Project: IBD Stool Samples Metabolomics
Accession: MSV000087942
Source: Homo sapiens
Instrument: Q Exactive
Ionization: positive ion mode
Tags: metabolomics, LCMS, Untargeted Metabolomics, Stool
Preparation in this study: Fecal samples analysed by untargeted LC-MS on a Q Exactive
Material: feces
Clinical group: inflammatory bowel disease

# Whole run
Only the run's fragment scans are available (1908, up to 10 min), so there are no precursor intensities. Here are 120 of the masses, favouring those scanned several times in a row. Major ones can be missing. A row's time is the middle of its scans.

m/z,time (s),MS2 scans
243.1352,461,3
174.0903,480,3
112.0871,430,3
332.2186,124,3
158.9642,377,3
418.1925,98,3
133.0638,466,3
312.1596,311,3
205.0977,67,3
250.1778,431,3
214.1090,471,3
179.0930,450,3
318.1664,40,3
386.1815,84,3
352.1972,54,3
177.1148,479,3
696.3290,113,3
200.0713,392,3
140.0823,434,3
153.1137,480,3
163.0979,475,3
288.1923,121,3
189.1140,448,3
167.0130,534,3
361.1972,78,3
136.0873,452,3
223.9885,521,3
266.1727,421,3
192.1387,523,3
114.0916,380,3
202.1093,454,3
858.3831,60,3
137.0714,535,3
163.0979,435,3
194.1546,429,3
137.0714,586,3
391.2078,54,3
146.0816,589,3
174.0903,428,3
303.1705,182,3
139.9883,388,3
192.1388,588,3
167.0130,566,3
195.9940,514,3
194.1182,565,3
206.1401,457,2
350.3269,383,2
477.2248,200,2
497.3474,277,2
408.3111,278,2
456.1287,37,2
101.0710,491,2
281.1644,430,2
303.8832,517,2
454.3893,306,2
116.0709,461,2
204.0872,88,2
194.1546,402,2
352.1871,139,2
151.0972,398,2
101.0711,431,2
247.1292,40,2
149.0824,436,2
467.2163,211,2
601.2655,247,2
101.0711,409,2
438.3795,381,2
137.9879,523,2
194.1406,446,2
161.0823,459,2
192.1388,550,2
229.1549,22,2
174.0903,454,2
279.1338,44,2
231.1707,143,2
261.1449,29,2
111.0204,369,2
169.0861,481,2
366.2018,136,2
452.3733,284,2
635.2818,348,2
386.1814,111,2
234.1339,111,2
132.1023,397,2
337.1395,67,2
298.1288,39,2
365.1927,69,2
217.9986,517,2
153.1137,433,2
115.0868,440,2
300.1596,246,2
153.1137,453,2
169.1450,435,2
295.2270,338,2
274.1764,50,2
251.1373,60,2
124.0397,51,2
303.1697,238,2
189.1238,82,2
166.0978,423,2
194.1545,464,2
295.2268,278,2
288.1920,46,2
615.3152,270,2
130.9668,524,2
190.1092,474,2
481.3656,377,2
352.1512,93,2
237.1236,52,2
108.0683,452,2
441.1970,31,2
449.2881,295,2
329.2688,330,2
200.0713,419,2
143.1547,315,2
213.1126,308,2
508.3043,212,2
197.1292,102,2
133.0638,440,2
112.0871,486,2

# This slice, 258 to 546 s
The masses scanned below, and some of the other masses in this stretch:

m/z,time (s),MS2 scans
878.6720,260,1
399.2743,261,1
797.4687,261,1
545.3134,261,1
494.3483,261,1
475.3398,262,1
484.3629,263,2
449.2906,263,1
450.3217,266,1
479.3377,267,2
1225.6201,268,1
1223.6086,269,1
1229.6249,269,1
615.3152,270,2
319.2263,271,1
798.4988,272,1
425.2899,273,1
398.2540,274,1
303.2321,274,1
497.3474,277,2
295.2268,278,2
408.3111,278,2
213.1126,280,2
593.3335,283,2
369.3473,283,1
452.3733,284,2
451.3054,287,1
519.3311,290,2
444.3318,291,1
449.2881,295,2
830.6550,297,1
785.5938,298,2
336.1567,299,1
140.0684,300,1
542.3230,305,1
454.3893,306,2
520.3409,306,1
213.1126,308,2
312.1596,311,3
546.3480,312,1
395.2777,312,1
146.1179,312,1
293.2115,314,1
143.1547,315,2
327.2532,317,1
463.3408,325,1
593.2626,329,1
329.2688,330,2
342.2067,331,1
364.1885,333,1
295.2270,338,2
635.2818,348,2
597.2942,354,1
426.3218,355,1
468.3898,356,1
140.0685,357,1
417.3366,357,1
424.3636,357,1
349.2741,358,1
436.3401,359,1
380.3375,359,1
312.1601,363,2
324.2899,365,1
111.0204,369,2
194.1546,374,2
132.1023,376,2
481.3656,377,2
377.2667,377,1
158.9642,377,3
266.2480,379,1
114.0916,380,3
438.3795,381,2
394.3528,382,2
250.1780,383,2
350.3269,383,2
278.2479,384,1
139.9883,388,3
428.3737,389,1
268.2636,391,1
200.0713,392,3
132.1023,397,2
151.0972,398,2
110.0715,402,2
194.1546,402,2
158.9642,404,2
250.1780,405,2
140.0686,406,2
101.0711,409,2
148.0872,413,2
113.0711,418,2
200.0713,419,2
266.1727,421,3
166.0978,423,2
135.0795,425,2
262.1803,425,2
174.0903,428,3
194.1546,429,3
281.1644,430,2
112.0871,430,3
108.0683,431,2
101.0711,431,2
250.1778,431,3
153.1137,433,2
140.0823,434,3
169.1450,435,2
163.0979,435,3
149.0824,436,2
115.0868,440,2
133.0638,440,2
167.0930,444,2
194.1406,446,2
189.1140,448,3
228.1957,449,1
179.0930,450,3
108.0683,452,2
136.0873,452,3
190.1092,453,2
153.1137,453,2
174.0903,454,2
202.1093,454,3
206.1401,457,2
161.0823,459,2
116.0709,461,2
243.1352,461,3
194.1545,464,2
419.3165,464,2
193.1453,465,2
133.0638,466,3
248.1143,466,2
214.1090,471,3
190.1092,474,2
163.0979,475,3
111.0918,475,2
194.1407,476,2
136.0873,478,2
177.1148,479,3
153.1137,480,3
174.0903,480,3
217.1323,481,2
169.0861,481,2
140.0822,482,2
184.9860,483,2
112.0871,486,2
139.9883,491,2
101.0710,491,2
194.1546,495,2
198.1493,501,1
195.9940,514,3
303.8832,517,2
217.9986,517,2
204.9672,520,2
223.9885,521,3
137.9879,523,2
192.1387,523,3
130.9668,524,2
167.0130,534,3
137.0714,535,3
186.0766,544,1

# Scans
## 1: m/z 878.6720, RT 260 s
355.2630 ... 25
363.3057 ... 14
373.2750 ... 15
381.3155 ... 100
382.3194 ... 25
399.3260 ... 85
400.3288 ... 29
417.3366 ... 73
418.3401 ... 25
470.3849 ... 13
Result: Unknown.

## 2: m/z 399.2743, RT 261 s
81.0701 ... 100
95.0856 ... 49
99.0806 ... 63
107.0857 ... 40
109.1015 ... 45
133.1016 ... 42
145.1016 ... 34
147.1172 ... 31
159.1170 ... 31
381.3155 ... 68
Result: C22H39O6+; most likely C22H38O6 as [M+H]+. No structure assigned. (p = 0.83).
Peak formulas, by exact mass:
- 159.1170 C12H15+
- 147.1172 C11H15+
- 145.1016 C11H13+
- 133.1016 C10H13+
- 109.1015 C8H13+
- 107.0857 C8H11+
- 99.0806 C6H11O+
- 95.0856 C7H11+
- 81.0701 C6H9+

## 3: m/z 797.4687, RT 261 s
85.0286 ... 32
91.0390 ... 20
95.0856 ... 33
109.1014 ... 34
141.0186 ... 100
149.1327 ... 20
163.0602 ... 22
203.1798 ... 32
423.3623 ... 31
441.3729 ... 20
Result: [M+H]+ of C42H68O14; a weak lead is Soyasaponin III, CC1(C)CC(O)C2(C)CCC3(C)C(=CCC4C5(C)CCC(OC6OC(C(=O)O)C(O)C(O)C6OC6OC(CO)C(O)C(O)C6O)C(C)(CO)C5CCC43C)C2C1 or something close to it. (p = 0.52).
Peak formulas, by exact mass:
- 441.3729 C30H49O2+
- 423.3623 C30H47O+
- 203.1798 C15H23+
- 163.0602 C6H11O5+
- 149.1327 C11H17+
- 141.0186 C6H5O4+
- 109.1014 C8H13+
- 95.0856 C7H11+
- 91.0390 C3H7O3+
- 85.0286 C4H5O2+
Candidates for C42H68O14 [M+H]+, with the chance of each:
- Soyasaponin III, CC1(C)CC(O)C2(C)CCC3(C)C(=CCC4C5(C)CCC(OC6OC(C(=O)O)C(O)C(O)C6OC6OC(CO)C(O)C(O)C6O)C(C)(CO)C5CCC43C)C2C1 (0.29)
- none of these (0.71)

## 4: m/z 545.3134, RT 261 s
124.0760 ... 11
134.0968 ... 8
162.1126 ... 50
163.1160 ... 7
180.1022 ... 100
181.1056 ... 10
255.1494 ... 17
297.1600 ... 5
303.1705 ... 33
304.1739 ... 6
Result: Ion formula probably C32H41N4O4+. (p = 0.72).
Peak formulas, by exact mass:
- 303.1705 C17H23N2O3+
- 297.1600 C18H21N2O2+
- 255.1494 C16H19N2O+
- 180.1022 C10H14NO2+
- 162.1126 C7H16NO3+
- 134.0968 C9H12N+
- 124.0760 C7H10NO+

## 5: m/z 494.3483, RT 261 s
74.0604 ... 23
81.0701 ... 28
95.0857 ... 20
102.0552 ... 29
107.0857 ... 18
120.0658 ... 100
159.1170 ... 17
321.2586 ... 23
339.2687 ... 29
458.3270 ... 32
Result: Likely Thr-UDCA, CC(O)C(NC(=O)CCC(C)C1CCC2C3C(O)CC4CC(O)CCC4(C)C3CCC12C)C(=O)O or a close isomer (C28H47NO6, [M+H]+). (p = 0.77).
Peak formulas, by exact mass:
- 458.3270 C28H44NO4+ loss of 2 H2O
- 159.1170 C12H15+
- 120.0658 C4H10NO3+
- 107.0857 C8H11+
- 102.0552 C4H8NO2+
- 95.0857 C7H11+
- 81.0701 C6H9+
- 74.0604 C3H8NO+

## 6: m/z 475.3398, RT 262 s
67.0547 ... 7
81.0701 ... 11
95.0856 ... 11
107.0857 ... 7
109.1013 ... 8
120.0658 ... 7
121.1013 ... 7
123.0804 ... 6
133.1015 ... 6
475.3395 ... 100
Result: [M+Na]+ of C27H48O5; a weak lead is Latimerol, CC(CCCC(CO)CO)C1CCC2C3C(O)CC4CC(O)CCC4(C)C3CC(O)C12C or something close to it. This ion alone may not settle the call. (p = 0.54).
Peak formulas, by exact mass:
- 475.3395 precursor
- 133.1015 C10H13+
- 123.0804 C8H11O+
- 121.1013 C9H13+
- 109.1013 C8H13+
- 107.0857 C8H11+
- 95.0856 C7H11+
- 81.0701 C6H9+
- 67.0547 C5H7+

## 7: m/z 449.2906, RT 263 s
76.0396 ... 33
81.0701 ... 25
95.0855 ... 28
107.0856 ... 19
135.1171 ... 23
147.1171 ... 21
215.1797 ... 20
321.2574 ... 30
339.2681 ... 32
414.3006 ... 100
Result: By mass alone: 147.1171 C11H15+, 135.1171 C10H15+, 107.0856 C8H11+, 95.0855 C7H11+, 81.0701 C6H9+, 76.0396 C2H6NO2+.

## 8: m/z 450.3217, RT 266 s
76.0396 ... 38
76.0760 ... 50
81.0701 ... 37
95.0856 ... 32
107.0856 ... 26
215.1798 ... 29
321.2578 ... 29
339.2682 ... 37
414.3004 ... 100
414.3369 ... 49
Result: Likely glycodeoxycholic acid, CC(CCC(=O)NCC(=O)O)C1CCC2C3CCC4CC(O)CCC4(C)C3CC(O)C12C or a close isomer (C26H43NO5, [M+H]+). (p = 0.84).
Peak formulas, by exact mass:
- 414.3004 C26H40NO3+ loss of 2 H2O
- 339.2682 C24H35O+
- 321.2578 C24H33+
- 215.1798 C16H23+
- 107.0856 C8H11+
- 95.0856 C7H11+
- 81.0701 C6H9+
- 76.0760 C3H10NO+
- 76.0396 C2H6NO2+
Candidates for C26H43NO5 [M+H]+, with the chance of each:
- glycodeoxycholic acid, CC(CCC(=O)NCC(=O)O)C1CCC2C3CCC4CC(O)CCC4(C)C3CC(O)C12C (0.27)
- none of these (0.73)

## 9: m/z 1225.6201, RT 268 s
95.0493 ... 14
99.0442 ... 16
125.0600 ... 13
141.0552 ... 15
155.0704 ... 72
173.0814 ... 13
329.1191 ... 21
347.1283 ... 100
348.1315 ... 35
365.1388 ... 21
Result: By mass alone: 173.0814 C8H13O4+, 155.0704 C8H11O3+, 141.0552 C7H9O3+, 125.0600 C7H9O2+, 99.0442 C5H7O2+, 95.0493 C6H7O+.

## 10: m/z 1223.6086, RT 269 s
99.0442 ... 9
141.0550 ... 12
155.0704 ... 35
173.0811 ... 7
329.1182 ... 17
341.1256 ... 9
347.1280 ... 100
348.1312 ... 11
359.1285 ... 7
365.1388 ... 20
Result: By mass alone: 173.0811 C8H13O4+, 155.0704 C8H11O3+, 141.0550 C7H9O3+, 99.0442 C5H7O2+.

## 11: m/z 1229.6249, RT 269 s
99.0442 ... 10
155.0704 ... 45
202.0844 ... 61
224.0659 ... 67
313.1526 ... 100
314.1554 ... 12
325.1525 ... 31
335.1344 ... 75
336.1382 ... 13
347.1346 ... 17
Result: By mass alone: 155.0704 C8H11O3+, 99.0442 C5H7O2+.

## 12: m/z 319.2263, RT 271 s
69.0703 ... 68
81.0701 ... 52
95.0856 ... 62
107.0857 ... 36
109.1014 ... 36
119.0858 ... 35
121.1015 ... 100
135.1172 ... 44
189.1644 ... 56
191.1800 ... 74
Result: C20H31O3+; most likely C20H30O3 as [M+H]+. No structure assigned. (p = 0.74).
Peak formulas, by exact mass:
- 191.1800 C14H23+
- 189.1644 C14H21+
- 135.1172 C10H15+
- 121.1015 C9H13+
- 119.0858 C9H11+
- 109.1014 C8H13+
- 107.0857 C8H11+
- 95.0856 C7H11+
- 81.0701 C6H9+
- 69.0703 C5H9+
Candidates for C20H30O3 [M+H]+, with the chance of each:
- CC1(C)CCCC2(C)C1CCC1(C)OC(C(C=O)=CC=O)CC12 (0.29)
- CC1=CC(=O)OC12CC1C(C)(CCC3C(C)(C)CCCC31C)O2 (0.06)
- Zerumin A, C=C1CCC2C(C)(C)CCCC2(C)C1CC=C(C=O)CC(=O)O (0.04)
- Coronarin D, C=C1CCC2C(C)(C)CCCC2(C)C1CC=C1CC(O)OC1=O (0.04)
- none of these (0.57)

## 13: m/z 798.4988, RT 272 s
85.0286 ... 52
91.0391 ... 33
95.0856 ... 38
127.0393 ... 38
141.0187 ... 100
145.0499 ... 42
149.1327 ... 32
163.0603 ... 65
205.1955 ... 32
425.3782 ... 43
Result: C42H72NO13+; most likely C42H68O13 as [M+NH4]+. No structure assigned. (p = 0.99).
Peak formulas, by exact mass:
- 425.3782 C30H49O+
- 205.1955 C15H25+
- 163.0603 C6H11O5+
- 149.1327 C11H17+
- 145.0499 C6H9O4+
- 141.0187 C6H5O4+
- 127.0393 C6H7O3+
- 95.0856 C7H11+
- 91.0391 C3H7O3+
- 85.0286 C4H5O2+
Candidates for C42H68O13 [M+NH4]+, with the chance of each:
- Azukisaponin I, CC1(C)CC(O)C2(C)CCC3(C)C(=CCC4C5(C)CCC(OC6OC(C(=O)O)C(O)C(O)C6OC6OC(CO)C(O)C(O)C6O)C(C)(C)C5CCC43C)C2C1 (0.20)
- CC1(C)CCC2(C)C(O)CC3(C)C(=CCC4C5(C)CCC(OC6OC(C(=O)O)C(O)C(O)C6OC6OC(CO)C(O)C(O)C6O)C(C)(C)C5CCC43C)C2C1 (0.05)
- CC1(C)CCC2(CO)CCC3(C)C(=CCC4C5(C)CCC(OC6OC(C(=O)O)C(O)C(OC7OC(CO)C(O)C(O)C7O)C6O)C(C)(C)C5CCC43C)C2C1 (in silico) (0.03)
- none of these (0.72)

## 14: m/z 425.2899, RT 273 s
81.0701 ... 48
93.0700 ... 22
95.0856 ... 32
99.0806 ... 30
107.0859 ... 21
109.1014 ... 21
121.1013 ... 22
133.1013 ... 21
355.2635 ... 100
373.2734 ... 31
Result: Ion formula probably C24H41O6+. (p = 0.78).
Peak formulas, by exact mass:
- 133.1013 C10H13+
- 121.1013 C9H13+
- 109.1014 C8H13+
- 107.0859 C8H11+
- 99.0806 C6H11O+
- 95.0856 C7H11+
- 93.0700 C7H9+
- 81.0701 C6H9+

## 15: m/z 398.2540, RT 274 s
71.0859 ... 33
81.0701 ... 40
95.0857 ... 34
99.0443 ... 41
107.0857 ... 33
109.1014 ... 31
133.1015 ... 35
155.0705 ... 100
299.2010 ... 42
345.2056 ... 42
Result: Ion formula probably C21H36NO6+. (p = 0.78).
Peak formulas, by exact mass:
- 299.2010 C20H27O2+
- 155.0705 C8H11O3+
- 133.1015 C10H13+
- 109.1014 C8H13+
- 107.0857 C8H11+
- 99.0443 C5H7O2+
- 95.0857 C7H11+
- 81.0701 C6H9+
- 71.0859 C5H11+

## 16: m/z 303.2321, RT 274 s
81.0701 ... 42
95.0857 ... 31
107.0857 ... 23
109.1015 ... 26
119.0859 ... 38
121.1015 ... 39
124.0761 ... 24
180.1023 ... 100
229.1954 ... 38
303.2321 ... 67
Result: Ion formula C20H31O2+; adduct and structure open. (p = 1.00).
Peak formulas, by exact mass:
- 303.2321 precursor
- 229.1954 C17H25+ loss of C3H6O2
- 121.1015 C9H13+
- 119.0859 C9H11+
- 109.1015 C8H13+
- 107.0857 C8H11+
- 95.0857 C7H11+
- 81.0701 C6H9+

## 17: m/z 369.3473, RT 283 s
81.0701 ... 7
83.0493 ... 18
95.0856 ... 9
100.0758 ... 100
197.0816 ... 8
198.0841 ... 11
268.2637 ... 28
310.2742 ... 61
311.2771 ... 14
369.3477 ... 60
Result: Ion formula probably C22H45N2O2+. (p = 0.66).
Peak formulas, by exact mass:
- 369.3477 precursor
- 310.2742 C19H36NO2+ loss of C3H9N
- 268.2637 C17H34NO+
- 100.0758 C5H10NO+
- 95.0856 C7H11+
- 83.0493 C5H7O+
- 81.0701 C6H9+
Candidates for C22H45N2O2 [M]+, with the chance of each:
- CCCCCCCCCCCCCC(=O)N(CCC[N+](C)(C)C)C(C)=O (in silico) (0.13)
- none of these (0.87)

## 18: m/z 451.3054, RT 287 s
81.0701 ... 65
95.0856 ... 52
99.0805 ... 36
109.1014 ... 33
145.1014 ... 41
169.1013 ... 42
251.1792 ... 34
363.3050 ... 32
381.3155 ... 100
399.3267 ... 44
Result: Ion formula probably C26H43O6+. This scan alone may not settle the call. (p = 0.86).
Peak formulas, by exact mass:
- 169.1013 C13H13+
- 145.1014 C11H13+
- 109.1014 C8H13+
- 99.0805 C6H11O+
- 95.0856 C7H11+
- 81.0701 C6H9+

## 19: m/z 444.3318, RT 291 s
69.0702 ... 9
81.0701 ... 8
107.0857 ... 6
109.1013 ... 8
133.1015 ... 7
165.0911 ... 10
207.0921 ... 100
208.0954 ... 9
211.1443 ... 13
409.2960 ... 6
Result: Ion formula probably C24H46NO6+. This scan alone may not settle the call. Much of the strong signal is not assigned to this ion.

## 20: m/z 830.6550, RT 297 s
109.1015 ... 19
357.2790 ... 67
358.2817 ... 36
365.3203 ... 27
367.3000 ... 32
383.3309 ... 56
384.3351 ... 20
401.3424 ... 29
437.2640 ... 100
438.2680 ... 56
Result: By mass alone: 109.1015 C8H13+.

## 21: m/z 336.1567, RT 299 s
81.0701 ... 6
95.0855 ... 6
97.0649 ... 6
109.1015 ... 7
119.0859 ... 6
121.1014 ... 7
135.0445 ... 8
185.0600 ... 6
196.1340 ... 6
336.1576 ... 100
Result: [M+Na]+ of C19H23NO3; a weak lead is O=C(C=CCCC=Cc1ccc2c(c1)OCO2)N1CCCCC1 or something close to it. This ion alone may not settle the call. (p = 0.51).
Peak formulas, by exact mass:
- 336.1576 precursor
- 196.1340 C11H18NO2+
- 185.0600 C12H9O2+
- 135.0445 C8H7O2+
- 121.1014 C9H13+
- 119.0859 C9H11+
- 109.1015 C8H13+
- 97.0649 C6H9O+
- 95.0855 C7H11+
- 81.0701 C6H9+

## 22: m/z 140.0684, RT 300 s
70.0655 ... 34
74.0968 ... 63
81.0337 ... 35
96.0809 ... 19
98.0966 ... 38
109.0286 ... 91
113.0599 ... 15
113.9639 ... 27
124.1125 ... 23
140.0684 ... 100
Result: Ion formula probably C5H11NNaO2+. This spectrum alone may not be enough to confirm it.

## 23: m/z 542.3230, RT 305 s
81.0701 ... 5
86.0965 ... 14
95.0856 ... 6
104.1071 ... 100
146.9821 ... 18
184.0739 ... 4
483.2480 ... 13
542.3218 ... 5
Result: C26H50NNaO7P+; most likely C26H50NO7P as [M+Na]+. No structure assigned. (p = 0.94).
Peak formulas, by exact mass:
- 542.3218 precursor
- 483.2480 C23H41NaO7P+ loss of C3H9N
- 146.9821 C2H5NaO4P+
- 104.1071 C5H14NO+
- 95.0856 C7H11+
- 86.0965 C5H12N+
- 81.0701 C6H9+

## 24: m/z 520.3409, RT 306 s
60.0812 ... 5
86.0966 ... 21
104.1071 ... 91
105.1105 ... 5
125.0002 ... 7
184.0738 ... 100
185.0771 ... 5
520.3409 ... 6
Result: Comes out with scan 23, and the two masses fit one molecule, C26H50NO7P, as [M+Na]+ there and [M+H]+ here. Level 3: LPC 18:2 | C26H50NO7P | [M+H]+. Double-bond position and branching are not determined.
Peak formulas, by exact mass:
- 520.3409 precursor
- 184.0738 C5H15NO4P+
- 125.0002 C2H6O4P+
- 104.1071 C5H14NO+
- 86.0966 C5H12N+
- 60.0812 C3H10N+

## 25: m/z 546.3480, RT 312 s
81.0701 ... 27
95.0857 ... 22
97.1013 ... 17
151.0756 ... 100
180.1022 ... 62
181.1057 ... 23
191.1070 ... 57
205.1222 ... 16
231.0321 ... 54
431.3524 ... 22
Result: Ion formula probably C28H52NO7S+. (p = 0.66).
Peak formulas, by exact mass:
- 231.0321 C9H11O5S+
- 205.1222 C13H17O2+
- 191.1070 C12H15O2+
- 180.1022 C10H14NO2+
- 151.0756 C9H11O2+
- 97.1013 C7H13+
- 95.0857 C7H11+
- 81.0701 C6H9+

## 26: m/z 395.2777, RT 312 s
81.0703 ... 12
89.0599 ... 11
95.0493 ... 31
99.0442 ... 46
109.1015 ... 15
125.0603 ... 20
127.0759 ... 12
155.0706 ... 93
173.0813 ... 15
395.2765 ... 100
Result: By mass alone: 173.0813 C8H13O4+, 155.0706 C8H11O3+, 127.0759 C7H11O2+, 125.0603 C7H9O2+, 109.1015 C8H13+, 99.0442 C5H7O2+, 95.0493 C6H7O+, 89.0599 C4H9O2+, 81.0703 C6H9+.

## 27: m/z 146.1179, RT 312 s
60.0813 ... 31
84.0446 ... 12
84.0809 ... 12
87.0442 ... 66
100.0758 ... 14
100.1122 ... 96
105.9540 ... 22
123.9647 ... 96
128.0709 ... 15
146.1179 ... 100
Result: Ion formula C7H16NO2+; adduct and structure open. (p = 1.00).
Peak formulas, by exact mass:
- 146.1179 precursor
- 100.1122 C6H14N+ loss of CH2O2
- 100.0758 C5H10NO+ loss of C2H6O
- 87.0442 C4H7O2+ loss of C3H9N
- 84.0809 C5H10N+ loss of C2H6O2
- 84.0446 C4H6NO+
- 60.0813 C3H10N+ loss of C4H6O2

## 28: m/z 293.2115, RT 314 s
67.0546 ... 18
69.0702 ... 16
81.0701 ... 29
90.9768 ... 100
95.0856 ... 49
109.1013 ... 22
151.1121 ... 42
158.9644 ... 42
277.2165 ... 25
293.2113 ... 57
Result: Ion formula C18H29O3+; adduct and structure open. (p = 1.00).
Peak formulas, by exact mass:
- 293.2113 precursor
- 151.1121 C10H15O+
- 109.1013 C8H13+
- 95.0856 C7H11+
- 81.0701 C6H9+
- 69.0702 C5H9+
- 67.0546 C5H7+

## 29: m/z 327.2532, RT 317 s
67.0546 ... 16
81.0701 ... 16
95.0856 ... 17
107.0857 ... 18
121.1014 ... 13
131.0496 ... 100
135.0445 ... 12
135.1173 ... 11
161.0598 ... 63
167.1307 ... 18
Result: C19H35O4+; most likely C19H34O4 as [M+H]+. No structure assigned. (p = 0.73).
Peak formulas, by exact mass:
- 135.1173 C10H15+
- 135.0445 C8H7O2+
- 131.0496 C9H7O+
- 121.1014 C9H13+
- 107.0857 C8H11+
- 95.0856 C7H11+
- 81.0701 C6H9+
- 67.0546 C5H7+

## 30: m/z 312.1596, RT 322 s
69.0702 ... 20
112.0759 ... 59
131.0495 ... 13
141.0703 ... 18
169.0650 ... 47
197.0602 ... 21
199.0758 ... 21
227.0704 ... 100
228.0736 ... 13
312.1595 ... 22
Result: Likely Piperettine, O=C(C=CC=CC=Cc1ccc2c(c1)OCO2)N1CCCCC1 (C19H21NO3, [M+H]+). (p = 0.71). Class: Benzodioxoles.
Peak formulas, by exact mass:
- 312.1595 precursor
- 227.0704 C14H11O3+ (piece *C(=O)C=CC=CC=Cc1ccc2c(c1)OCO2)
- 199.0758 C13H11O2+ (piece *C=CC=CC=Cc1ccc2c(c1)OCO2)
- 197.0602 C13H9O2+
- 169.0650 C12H9O+
- 141.0703 C11H9+
- 131.0495 C9H7O+
- 112.0759 C6H10NO+ (piece *C(=O)N1CCCCC1)
- 69.0702 C5H9+
Candidates for C19H21NO3 [M+H]+, with the chance of each:
- Piperettine, O=C(C=CC=CC=Cc1ccc2c(c1)OCO2)N1CCCCC1 (0.71)
- none of these (0.29)

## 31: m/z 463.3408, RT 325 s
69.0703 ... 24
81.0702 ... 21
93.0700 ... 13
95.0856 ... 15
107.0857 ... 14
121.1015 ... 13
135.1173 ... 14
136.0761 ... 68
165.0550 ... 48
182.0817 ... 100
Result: By mass alone: 136.0761 C8H10NO+, 135.1173 C10H15+, 121.1015 C9H13+, 107.0857 C8H11+, 95.0856 C7H11+, 93.0700 C7H9+, 81.0702 C6H9+, 69.0703 C5H9+.

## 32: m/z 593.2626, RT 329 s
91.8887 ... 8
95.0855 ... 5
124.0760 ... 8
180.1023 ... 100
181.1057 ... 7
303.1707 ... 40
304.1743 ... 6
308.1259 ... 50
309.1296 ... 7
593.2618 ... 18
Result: Ion formula C34H38N2NaO6+; adduct and structure open. This scan alone may not settle the call. (p = 0.93).
Peak formulas, by exact mass:
- 593.2618 precursor
- 308.1259 C17H19NNaO3+
- 303.1707 C17H23N2O3+
- 180.1023 C10H14NO2+
- 124.0760 C7H10NO+
- 95.0855 C7H11+

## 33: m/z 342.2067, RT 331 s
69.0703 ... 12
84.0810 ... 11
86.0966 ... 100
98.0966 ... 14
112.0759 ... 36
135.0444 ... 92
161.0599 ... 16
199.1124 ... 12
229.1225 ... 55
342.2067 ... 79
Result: Putatively Pipernonaline (C21H27NO3, [M+H]+): O=C(C=CCCCCC=Cc1ccc2c(c1)OCO2)N1CCCCC1.
Peak formulas, by exact mass:
- 342.2067 precursor
- 229.1225 C15H17O2+ (piece *C=CCCCCC=Cc1ccc2c(c1)OCO2)
- 199.1124 C14H15O+
- 161.0599 C10H9O2+ (piece *CC=Cc1ccc2c(c1)OCO2)
- 135.0444 C8H7O2+
- 112.0759 C6H10NO+ (piece *C(=O)N1CCCCC1)
- 98.0966 C6H12N+
- 86.0966 C5H12N+ (piece *N1CCCCC1)
- 84.0810 C5H10N+ tetrahydropyridinium (piperidine type)
- 69.0703 C5H9+

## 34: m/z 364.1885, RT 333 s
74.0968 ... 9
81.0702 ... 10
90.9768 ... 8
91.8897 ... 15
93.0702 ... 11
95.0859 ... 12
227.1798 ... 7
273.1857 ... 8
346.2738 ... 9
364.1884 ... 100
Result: Comes out with scan 33, and the two masses fit one molecule, C21H27NO3, as [M+H]+ there and [M+Na]+ here. That would make the ion C21H27NNaO3+.
Peak formulas, by exact mass:
- 364.1884 precursor
- 273.1857 C18H25O2+ loss of C3H2NNaO
- 227.1798 C17H23+
- 95.0859 C7H11+
- 93.0702 C7H9+
- 81.0702 C6H9+
- 74.0968 C4H12N+

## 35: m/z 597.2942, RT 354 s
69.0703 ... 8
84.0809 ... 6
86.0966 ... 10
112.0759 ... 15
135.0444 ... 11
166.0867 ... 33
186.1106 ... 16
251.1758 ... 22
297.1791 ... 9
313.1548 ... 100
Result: [M+H]+ of C36H40N2O6; a weak lead is O=C(C1C(C=CC=Cc2ccc3c(c2)OCO3)C(C=Cc2ccc3c(c2)OCO3)C1C(=O)N1CCCCC1)N1CCCCC1 or something close to it. This scan alone may not settle the call. (p = 0.50).
Peak formulas, by exact mass:
- 313.1548 C18H21N2O3+
- 251.1758 C14H23N2O2+
- 166.0867 C9H12NO2+
- 135.0444 C8H7O2+
- 112.0759 C6H10NO+
- 86.0966 C5H12N+
- 84.0809 C5H10N+
- 69.0703 C5H9+
Candidates for C36H40N2O6 [M+H]+, with the chance of each:
- O=C(C1C(C=CC=Cc2ccc3c(c2)OCO3)C(C=Cc2ccc3c(c2)OCO3)C1C(=O)N1CCCCC1)N1CCCCC1 (0.28)
- O=C(C=CC1C(C=Cc2ccc3c(c2)OCO3)C(C=Cc2ccc3c(c2)OCO3)C1C(=O)N1CCCCC1)N1CCCCC1 (0.03)
- none of these (0.69)

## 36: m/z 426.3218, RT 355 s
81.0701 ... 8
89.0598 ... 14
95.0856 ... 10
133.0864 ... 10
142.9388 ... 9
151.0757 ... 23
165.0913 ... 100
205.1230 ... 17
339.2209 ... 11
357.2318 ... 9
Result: Likely cholic acid, CC(CCC(=O)O)C1CCC2C3C(O)CC4CC(O)CCC4(C)C3CC(O)C12C or a close isomer (C24H40O5, [M+NH4]+). This scan alone may not settle the call. (p = 0.80).
Peak formulas, by exact mass:
- 205.1230 C13H17O2+
- 165.0913 C10H13O2+
- 151.0757 C9H11O2+
- 95.0856 C7H11+
- 81.0701 C6H9+
Candidates for C24H40O5 [M+NH4]+, with the chance of each:
- cholic acid, CC(CCC(=O)O)C1CCC2C3C(O)CC4CC(O)CCC4(C)C3CC(O)C12C (0.12)
- avicholic acid, CC(CCC(=O)O)C1C(O)CC2C3C(O)CC4CC(O)CCC4(C)C3CCC21C (0.06)
- 3alpha,11beta,12beta-Trihydroxy-5beta-cholan-24-oic Acid, CC(CCC(=O)O)C1CCC2C3CCC4CC(O)CCC4(C)C3C(O)C(O)C12C (0.06)
- 6a,12a-Dihydroxylithocholic acid, CC(CCC(=O)O)C1CCC2C3CC(O)C4CC(O)CCC4(C)C3CC(O)C12C (0.05)
- 3alpha,12alpha,15alpha-Trihydroxy-5beta-cholan-24-oic Acid, CC(CCC(=O)O)C1CC(O)C2C3CCC4CC(O)CCC4(C)C3CC(O)C12C (0.04)
- none of these (0.67)

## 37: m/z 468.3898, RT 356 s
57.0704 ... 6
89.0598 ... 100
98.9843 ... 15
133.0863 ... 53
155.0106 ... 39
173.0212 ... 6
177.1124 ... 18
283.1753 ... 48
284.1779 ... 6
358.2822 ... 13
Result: C24H54NO7+; most likely C24H50O7 as [M+NH4]+. No structure assigned. (p = 0.82). Class: Organooxygen compounds.
Peak formulas, by exact mass:
- 283.1753 C12H27O7+
- 57.0704 C4H9+
Candidates for C24H50O7 [M+NH4]+, with the chance of each:
- Hexaethylene glycol monododecyl ether, CCCCCCCCCCCCOCCOCCOCCOCCOCCOCCO (0.16)
- CCCCCCCC(CCCC)OCCOCCOCCOCCOCCOCCO (0.06)
- CCCCCCCCCCC(C)OCCOCCOCCOCCOCCOCCO (in silico) (0.05)
- none of these (0.73)

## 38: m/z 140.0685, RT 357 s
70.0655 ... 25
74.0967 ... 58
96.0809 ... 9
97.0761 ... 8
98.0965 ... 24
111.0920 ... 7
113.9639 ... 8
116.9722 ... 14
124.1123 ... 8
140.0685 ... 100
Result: By mass alone: 70.0655 C4H8N+.

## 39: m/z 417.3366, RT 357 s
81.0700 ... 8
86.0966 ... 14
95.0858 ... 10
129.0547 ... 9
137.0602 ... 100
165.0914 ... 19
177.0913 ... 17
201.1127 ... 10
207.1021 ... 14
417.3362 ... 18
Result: By mass alone: 165.0914 C10H13O2+, 137.0602 C8H9O2+, 129.0547 C6H9O3+, 95.0858 C7H11+, 86.0966 C5H12N+, 81.0700 C6H9+.

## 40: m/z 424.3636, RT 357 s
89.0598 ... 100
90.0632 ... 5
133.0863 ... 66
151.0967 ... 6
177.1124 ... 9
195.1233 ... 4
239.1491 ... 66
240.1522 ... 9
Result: Likely Laureth-5, CCCCCCCCCCCCOCCOCCOCCOCCOCCO or a close isomer (C22H46O6, [M+NH4]+). (p = 0.77).
Peak formulas, by exact mass:
- 239.1491 C10H23O6+
- 195.1233 C8H19O5+
- 151.0967 C6H15O4+
Candidates for C22H46O6 [M+NH4]+, with the chance of each:
- Laureth-5, CCCCCCCCCCCCOCCOCCOCCOCCOCCO (0.49)
- CCCCCCCCCCC(C)OCCOCCOCCOCCOCCO (0.17)
- CCCCCCCCCC(CC)OCCOCCOCCOCCOCCO (0.09)
- CCCCCCCC(CCCC)OCCOCCOCCOCCOCCO (0.04)
- none of these (0.21)

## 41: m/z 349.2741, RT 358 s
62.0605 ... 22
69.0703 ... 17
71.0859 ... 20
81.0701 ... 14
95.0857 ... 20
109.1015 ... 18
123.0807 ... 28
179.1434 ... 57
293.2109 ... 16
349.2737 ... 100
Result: C22H37O3+; most likely C22H36O3 as [M+H]+. No structure assigned. (p = 0.82).
Peak formulas, by exact mass:
- 349.2737 precursor
- 293.2109 C18H29O3+ loss of C4H8
- 179.1434 C12H19O+
- 123.0807 C8H11O+
- 109.1015 C8H13+
- 95.0857 C7H11+
- 81.0701 C6H9+
- 71.0859 C5H11+
- 69.0703 C5H9+

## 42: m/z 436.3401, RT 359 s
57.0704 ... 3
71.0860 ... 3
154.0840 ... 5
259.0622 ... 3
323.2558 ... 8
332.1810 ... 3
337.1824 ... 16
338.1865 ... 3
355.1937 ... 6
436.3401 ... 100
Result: Ion formula C24H47NNaO4+; adduct and structure open. This ion alone may not settle the call.

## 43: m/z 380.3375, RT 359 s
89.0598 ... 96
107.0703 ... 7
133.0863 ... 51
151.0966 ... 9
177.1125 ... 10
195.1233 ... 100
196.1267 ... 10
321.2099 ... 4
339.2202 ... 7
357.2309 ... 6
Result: [M+NH4]+ of C20H42O5; a weak lead is 3,6,9,12-Tetraoxatetracosan-1-ol, CCCCCCCCCCCCOCCOCCOCCOCCO or something close to it. (p = 0.68). Class: Organooxygen compounds.
Peak formulas, by exact mass:
- 195.1233 C8H19O5+
- 151.0966 C6H15O4+
- 107.0703 C4H11O3+

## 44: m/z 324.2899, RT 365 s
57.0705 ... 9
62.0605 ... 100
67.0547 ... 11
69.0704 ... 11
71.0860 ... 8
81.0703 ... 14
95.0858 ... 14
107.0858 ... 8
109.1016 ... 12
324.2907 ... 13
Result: Tentatively the lipid NAE 18:2 (C20H37NO2, [M+H]+). (p = 0.66).
Peak formulas, by exact mass:
- 324.2907 precursor
- 109.1016 C8H13+
- 107.0858 C8H11+
- 95.0858 C7H11+
- 81.0703 C6H9+
- 71.0860 C5H11+
- 69.0704 C5H9+
- 67.0547 C5H7+
- 62.0605 C2H8NO+
- 57.0705 C4H9+

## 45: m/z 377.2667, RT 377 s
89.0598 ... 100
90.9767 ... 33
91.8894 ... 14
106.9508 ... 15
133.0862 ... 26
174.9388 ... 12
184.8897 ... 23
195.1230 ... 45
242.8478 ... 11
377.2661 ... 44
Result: Ion formula C21H38NaO4+; adduct and structure open. This ion alone may not settle the call.

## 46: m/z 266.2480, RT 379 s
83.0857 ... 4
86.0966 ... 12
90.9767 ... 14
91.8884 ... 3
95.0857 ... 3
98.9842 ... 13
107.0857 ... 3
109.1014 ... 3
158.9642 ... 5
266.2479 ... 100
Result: Ion formula probably C17H32NO+.

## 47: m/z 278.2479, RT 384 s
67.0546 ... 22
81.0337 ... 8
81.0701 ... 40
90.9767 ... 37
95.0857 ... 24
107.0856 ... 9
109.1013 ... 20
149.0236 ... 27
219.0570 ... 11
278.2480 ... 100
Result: C18H32NO+; most likely C18H31NO as [M+H]+. No structure assigned. (p = 0.76).
Peak formulas, by exact mass:
- 278.2480 precursor
- 109.1013 C8H13+
- 107.0856 C8H11+
- 95.0857 C7H11+
- 81.0701 C6H9+
- 81.0337 C5H5O+
- 67.0546 C5H7+

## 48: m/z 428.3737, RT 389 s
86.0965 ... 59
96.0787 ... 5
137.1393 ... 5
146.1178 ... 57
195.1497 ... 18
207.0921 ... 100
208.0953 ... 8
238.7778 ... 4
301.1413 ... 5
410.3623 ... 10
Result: Ion formula probably C25H50NO4+.

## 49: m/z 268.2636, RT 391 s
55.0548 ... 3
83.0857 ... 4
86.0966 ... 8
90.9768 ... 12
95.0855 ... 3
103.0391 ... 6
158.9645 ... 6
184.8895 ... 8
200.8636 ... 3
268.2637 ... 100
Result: Ion formula probably C17H34NO+. This scan alone may not settle the call.

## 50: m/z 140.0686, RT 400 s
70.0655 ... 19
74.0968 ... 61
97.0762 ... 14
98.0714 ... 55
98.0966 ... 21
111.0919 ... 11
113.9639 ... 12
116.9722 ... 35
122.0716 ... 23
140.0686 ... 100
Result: By mass alone: 98.0714 C4H8N3+, 70.0655 C4H8N+.

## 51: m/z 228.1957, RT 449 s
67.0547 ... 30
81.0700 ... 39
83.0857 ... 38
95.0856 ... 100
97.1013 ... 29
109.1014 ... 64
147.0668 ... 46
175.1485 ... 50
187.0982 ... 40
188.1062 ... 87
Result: C13H26NO2+; most likely C13H25NO2 as [M+H]+. No structure assigned. (p = 0.82).
Peak formulas, by exact mass:
- 175.1485 C13H19+ loss of 2 H2O + NH3
- 109.1014 C8H13+
- 97.1013 C7H13+
- 95.0856 C7H11+
- 83.0857 C6H11+
- 81.0700 C6H9+
- 67.0547 C5H7+
Candidates for C13H25NO2 [M+H]+, with the chance of each:
- 13-aminotridec-8-enoic acid, NCCCCC=CCCCCCCC(=O)O (0.48)
- none of these (0.52)

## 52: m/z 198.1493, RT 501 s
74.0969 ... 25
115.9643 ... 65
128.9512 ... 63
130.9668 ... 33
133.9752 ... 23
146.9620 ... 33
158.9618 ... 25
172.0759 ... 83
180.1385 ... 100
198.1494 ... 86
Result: Ion formula C11H20NO2+; adduct and structure open. Much of the strong signal is not assigned to this ion.

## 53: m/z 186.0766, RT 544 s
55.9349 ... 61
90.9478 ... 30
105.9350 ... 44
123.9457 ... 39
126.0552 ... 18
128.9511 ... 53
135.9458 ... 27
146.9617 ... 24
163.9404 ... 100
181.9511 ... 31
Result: Reads as inorganic or metal-containing ion. (p = 0.80)

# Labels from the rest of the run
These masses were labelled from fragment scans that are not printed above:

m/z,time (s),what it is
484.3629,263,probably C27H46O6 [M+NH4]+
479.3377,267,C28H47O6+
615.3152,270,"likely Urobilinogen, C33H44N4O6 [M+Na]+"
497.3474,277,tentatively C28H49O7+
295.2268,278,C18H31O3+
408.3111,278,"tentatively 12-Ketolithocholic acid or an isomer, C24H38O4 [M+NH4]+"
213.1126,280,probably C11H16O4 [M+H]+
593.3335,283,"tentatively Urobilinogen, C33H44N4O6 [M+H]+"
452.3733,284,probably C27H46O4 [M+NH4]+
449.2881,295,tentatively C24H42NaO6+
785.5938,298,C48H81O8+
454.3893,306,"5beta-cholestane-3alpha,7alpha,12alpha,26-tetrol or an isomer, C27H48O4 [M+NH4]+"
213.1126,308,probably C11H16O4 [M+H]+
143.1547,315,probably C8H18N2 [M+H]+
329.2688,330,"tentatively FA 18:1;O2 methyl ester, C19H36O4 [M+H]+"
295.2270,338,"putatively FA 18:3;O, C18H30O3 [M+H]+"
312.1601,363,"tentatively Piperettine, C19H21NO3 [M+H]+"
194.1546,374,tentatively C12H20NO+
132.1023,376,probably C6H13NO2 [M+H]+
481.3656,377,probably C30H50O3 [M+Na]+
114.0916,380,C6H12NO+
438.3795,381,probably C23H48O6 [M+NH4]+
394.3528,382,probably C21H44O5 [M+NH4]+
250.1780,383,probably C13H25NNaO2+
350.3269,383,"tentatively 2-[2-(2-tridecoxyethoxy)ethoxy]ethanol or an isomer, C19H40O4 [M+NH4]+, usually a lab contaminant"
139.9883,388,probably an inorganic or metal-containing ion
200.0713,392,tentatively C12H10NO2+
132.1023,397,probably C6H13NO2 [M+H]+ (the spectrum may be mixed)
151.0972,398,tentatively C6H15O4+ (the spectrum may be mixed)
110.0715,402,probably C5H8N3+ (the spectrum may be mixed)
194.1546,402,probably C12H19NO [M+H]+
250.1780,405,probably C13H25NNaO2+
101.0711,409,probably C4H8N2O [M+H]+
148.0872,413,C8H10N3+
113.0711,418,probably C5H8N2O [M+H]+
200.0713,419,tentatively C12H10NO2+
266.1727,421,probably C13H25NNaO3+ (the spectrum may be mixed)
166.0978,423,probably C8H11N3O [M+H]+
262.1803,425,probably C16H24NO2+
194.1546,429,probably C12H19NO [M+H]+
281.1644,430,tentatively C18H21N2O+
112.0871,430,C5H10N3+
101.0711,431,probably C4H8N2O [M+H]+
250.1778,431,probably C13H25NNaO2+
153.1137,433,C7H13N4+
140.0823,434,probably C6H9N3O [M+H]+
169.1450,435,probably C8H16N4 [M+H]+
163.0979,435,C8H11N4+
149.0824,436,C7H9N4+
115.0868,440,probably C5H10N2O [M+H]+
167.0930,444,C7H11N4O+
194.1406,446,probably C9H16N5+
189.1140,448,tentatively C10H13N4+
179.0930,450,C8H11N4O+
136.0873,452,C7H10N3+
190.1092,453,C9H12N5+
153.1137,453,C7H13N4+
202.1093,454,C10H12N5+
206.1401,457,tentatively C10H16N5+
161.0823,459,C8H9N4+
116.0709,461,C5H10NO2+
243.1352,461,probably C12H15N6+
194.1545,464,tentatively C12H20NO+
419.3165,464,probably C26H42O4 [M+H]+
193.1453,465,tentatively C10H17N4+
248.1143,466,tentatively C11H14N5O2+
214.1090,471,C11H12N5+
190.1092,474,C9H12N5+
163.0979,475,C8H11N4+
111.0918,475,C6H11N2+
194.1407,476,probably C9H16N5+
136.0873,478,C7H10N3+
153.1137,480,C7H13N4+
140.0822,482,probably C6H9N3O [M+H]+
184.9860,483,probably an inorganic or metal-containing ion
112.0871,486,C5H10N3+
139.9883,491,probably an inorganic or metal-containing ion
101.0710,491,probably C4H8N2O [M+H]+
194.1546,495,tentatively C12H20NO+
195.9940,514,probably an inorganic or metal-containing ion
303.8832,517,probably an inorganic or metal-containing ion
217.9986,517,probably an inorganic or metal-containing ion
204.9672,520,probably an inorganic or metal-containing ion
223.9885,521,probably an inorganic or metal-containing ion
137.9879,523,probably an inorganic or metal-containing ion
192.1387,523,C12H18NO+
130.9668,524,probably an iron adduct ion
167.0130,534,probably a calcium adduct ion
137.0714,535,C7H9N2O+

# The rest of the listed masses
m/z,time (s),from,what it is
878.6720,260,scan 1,unlabelled
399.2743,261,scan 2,probably C22H38O6 [M+H]+
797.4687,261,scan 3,"tentatively Soyasaponin III or an isomer, C42H68O14 [M+H]+"
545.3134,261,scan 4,tentatively C32H41N4O4+
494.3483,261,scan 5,"likely Thr-UDCA or an isomer, C28H47NO6 [M+H]+"
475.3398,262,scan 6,"tentatively Latimerol or an isomer, C27H48O5 [M+Na]+"
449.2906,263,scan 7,unlabelled
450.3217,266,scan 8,"likely glycodeoxycholic acid or an isomer, C26H43NO5 [M+H]+"
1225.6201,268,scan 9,unlabelled
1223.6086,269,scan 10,unlabelled
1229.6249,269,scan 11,unlabelled
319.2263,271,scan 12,probably C20H30O3 [M+H]+
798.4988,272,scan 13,probably C42H68O13 [M+NH4]+
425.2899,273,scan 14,tentatively C24H41O6+
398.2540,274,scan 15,tentatively C21H36NO6+
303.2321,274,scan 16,C20H31O2+
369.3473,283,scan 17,tentatively C22H45N2O2+
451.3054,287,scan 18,tentatively C26H43O6+
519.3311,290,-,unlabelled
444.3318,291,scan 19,tentatively C24H46NO6+ (the spectrum may be mixed)
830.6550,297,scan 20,unlabelled
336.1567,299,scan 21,"tentatively O=C(C=CCCC=Cc1ccc2c(c1)OCO2)N1CCCCC1 or an isomer, C19H23NO3 [M+Na]+"
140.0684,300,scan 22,tentatively C5H11NNaO2+
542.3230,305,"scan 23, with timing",probably [M+Na]+ of the molecule that gives 520.3409 (LPC 18:2)
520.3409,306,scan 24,"LPC 18:2, C26H50NO7P [M+H]+"
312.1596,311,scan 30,"likely Piperettine, C19H21NO3 [M+H]+"
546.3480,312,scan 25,tentatively C28H52NO7S+
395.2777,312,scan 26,unlabelled
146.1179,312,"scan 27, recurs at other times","C7H16NO2+ (perhaps background, or a peak's tail)"
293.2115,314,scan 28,C18H29O3+
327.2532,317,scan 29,probably C19H34O4 [M+H]+
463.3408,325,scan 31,unlabelled
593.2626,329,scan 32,probably C34H38N2NaO6+
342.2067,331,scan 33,"putatively Pipernonaline, C21H27NO3 [M+H]+"
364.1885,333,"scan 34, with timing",probably [M+Na]+ of the molecule that gives 342.2067 (putatively Pipernonaline)
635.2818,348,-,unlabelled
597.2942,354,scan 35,"tentatively O=C(C1C(C=CC=Cc2ccc3c(c2)OCO3)C(C=Cc2ccc3c(c2)OCO3)C1C(=O)N1CCCCC1)N1CCCCC1 or an isomer, C36H40N2O6 [M+H]+"
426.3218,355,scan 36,"likely cholic acid or an isomer, C24H40O5 [M+NH4]+"
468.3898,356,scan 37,"probably C24H50O7 [M+NH4]+, in a PEG-type series, so probably a contaminant"
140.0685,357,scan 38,unlabelled
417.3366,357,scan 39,unlabelled
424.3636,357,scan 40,"likely Laureth-5 or an isomer, C22H46O6 [M+NH4]+, usually a lab contaminant"
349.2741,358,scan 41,probably C22H36O3 [M+H]+
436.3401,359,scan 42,probably C24H47NNaO4+
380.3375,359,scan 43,"tentatively 3,6,9,12-Tetraoxatetracosan-1-ol or an isomer, C20H42O5 [M+NH4]+, usually a lab contaminant"
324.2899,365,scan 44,"tentatively NAE 18:2, C20H37NO2 [M+H]+"
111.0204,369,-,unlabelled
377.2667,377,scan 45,probably C21H38NaO4+
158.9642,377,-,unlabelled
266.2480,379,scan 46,tentatively C17H32NO+
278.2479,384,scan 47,probably C18H31NO [M+H]+
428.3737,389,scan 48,tentatively C25H50NO4+
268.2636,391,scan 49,tentatively C17H34NO+
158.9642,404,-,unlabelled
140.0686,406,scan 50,unlabelled
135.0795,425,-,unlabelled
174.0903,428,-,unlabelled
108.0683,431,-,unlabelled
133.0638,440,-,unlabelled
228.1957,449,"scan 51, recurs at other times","probably C13H25NO2 [M+H]+ (perhaps background, or a peak's tail)"
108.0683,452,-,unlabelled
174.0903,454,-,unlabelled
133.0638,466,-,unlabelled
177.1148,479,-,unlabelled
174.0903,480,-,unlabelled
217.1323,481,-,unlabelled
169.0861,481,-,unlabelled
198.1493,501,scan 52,probably C11H20NO2+ (the spectrum may be mixed)
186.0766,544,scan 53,probably an inorganic or metal-containing ion

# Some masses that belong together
- At 306 s, 2 masses probably come from one molecule, LPC 18:2 (C26H50NO7P): 520.3409 [M+H]+ and 542.3230 [M+Na]+.
- At 331 s, 2 masses probably come from one molecule, putatively Pipernonaline (C21H27NO3): 342.2067 [M+H]+ and 364.1885 [M+Na]+.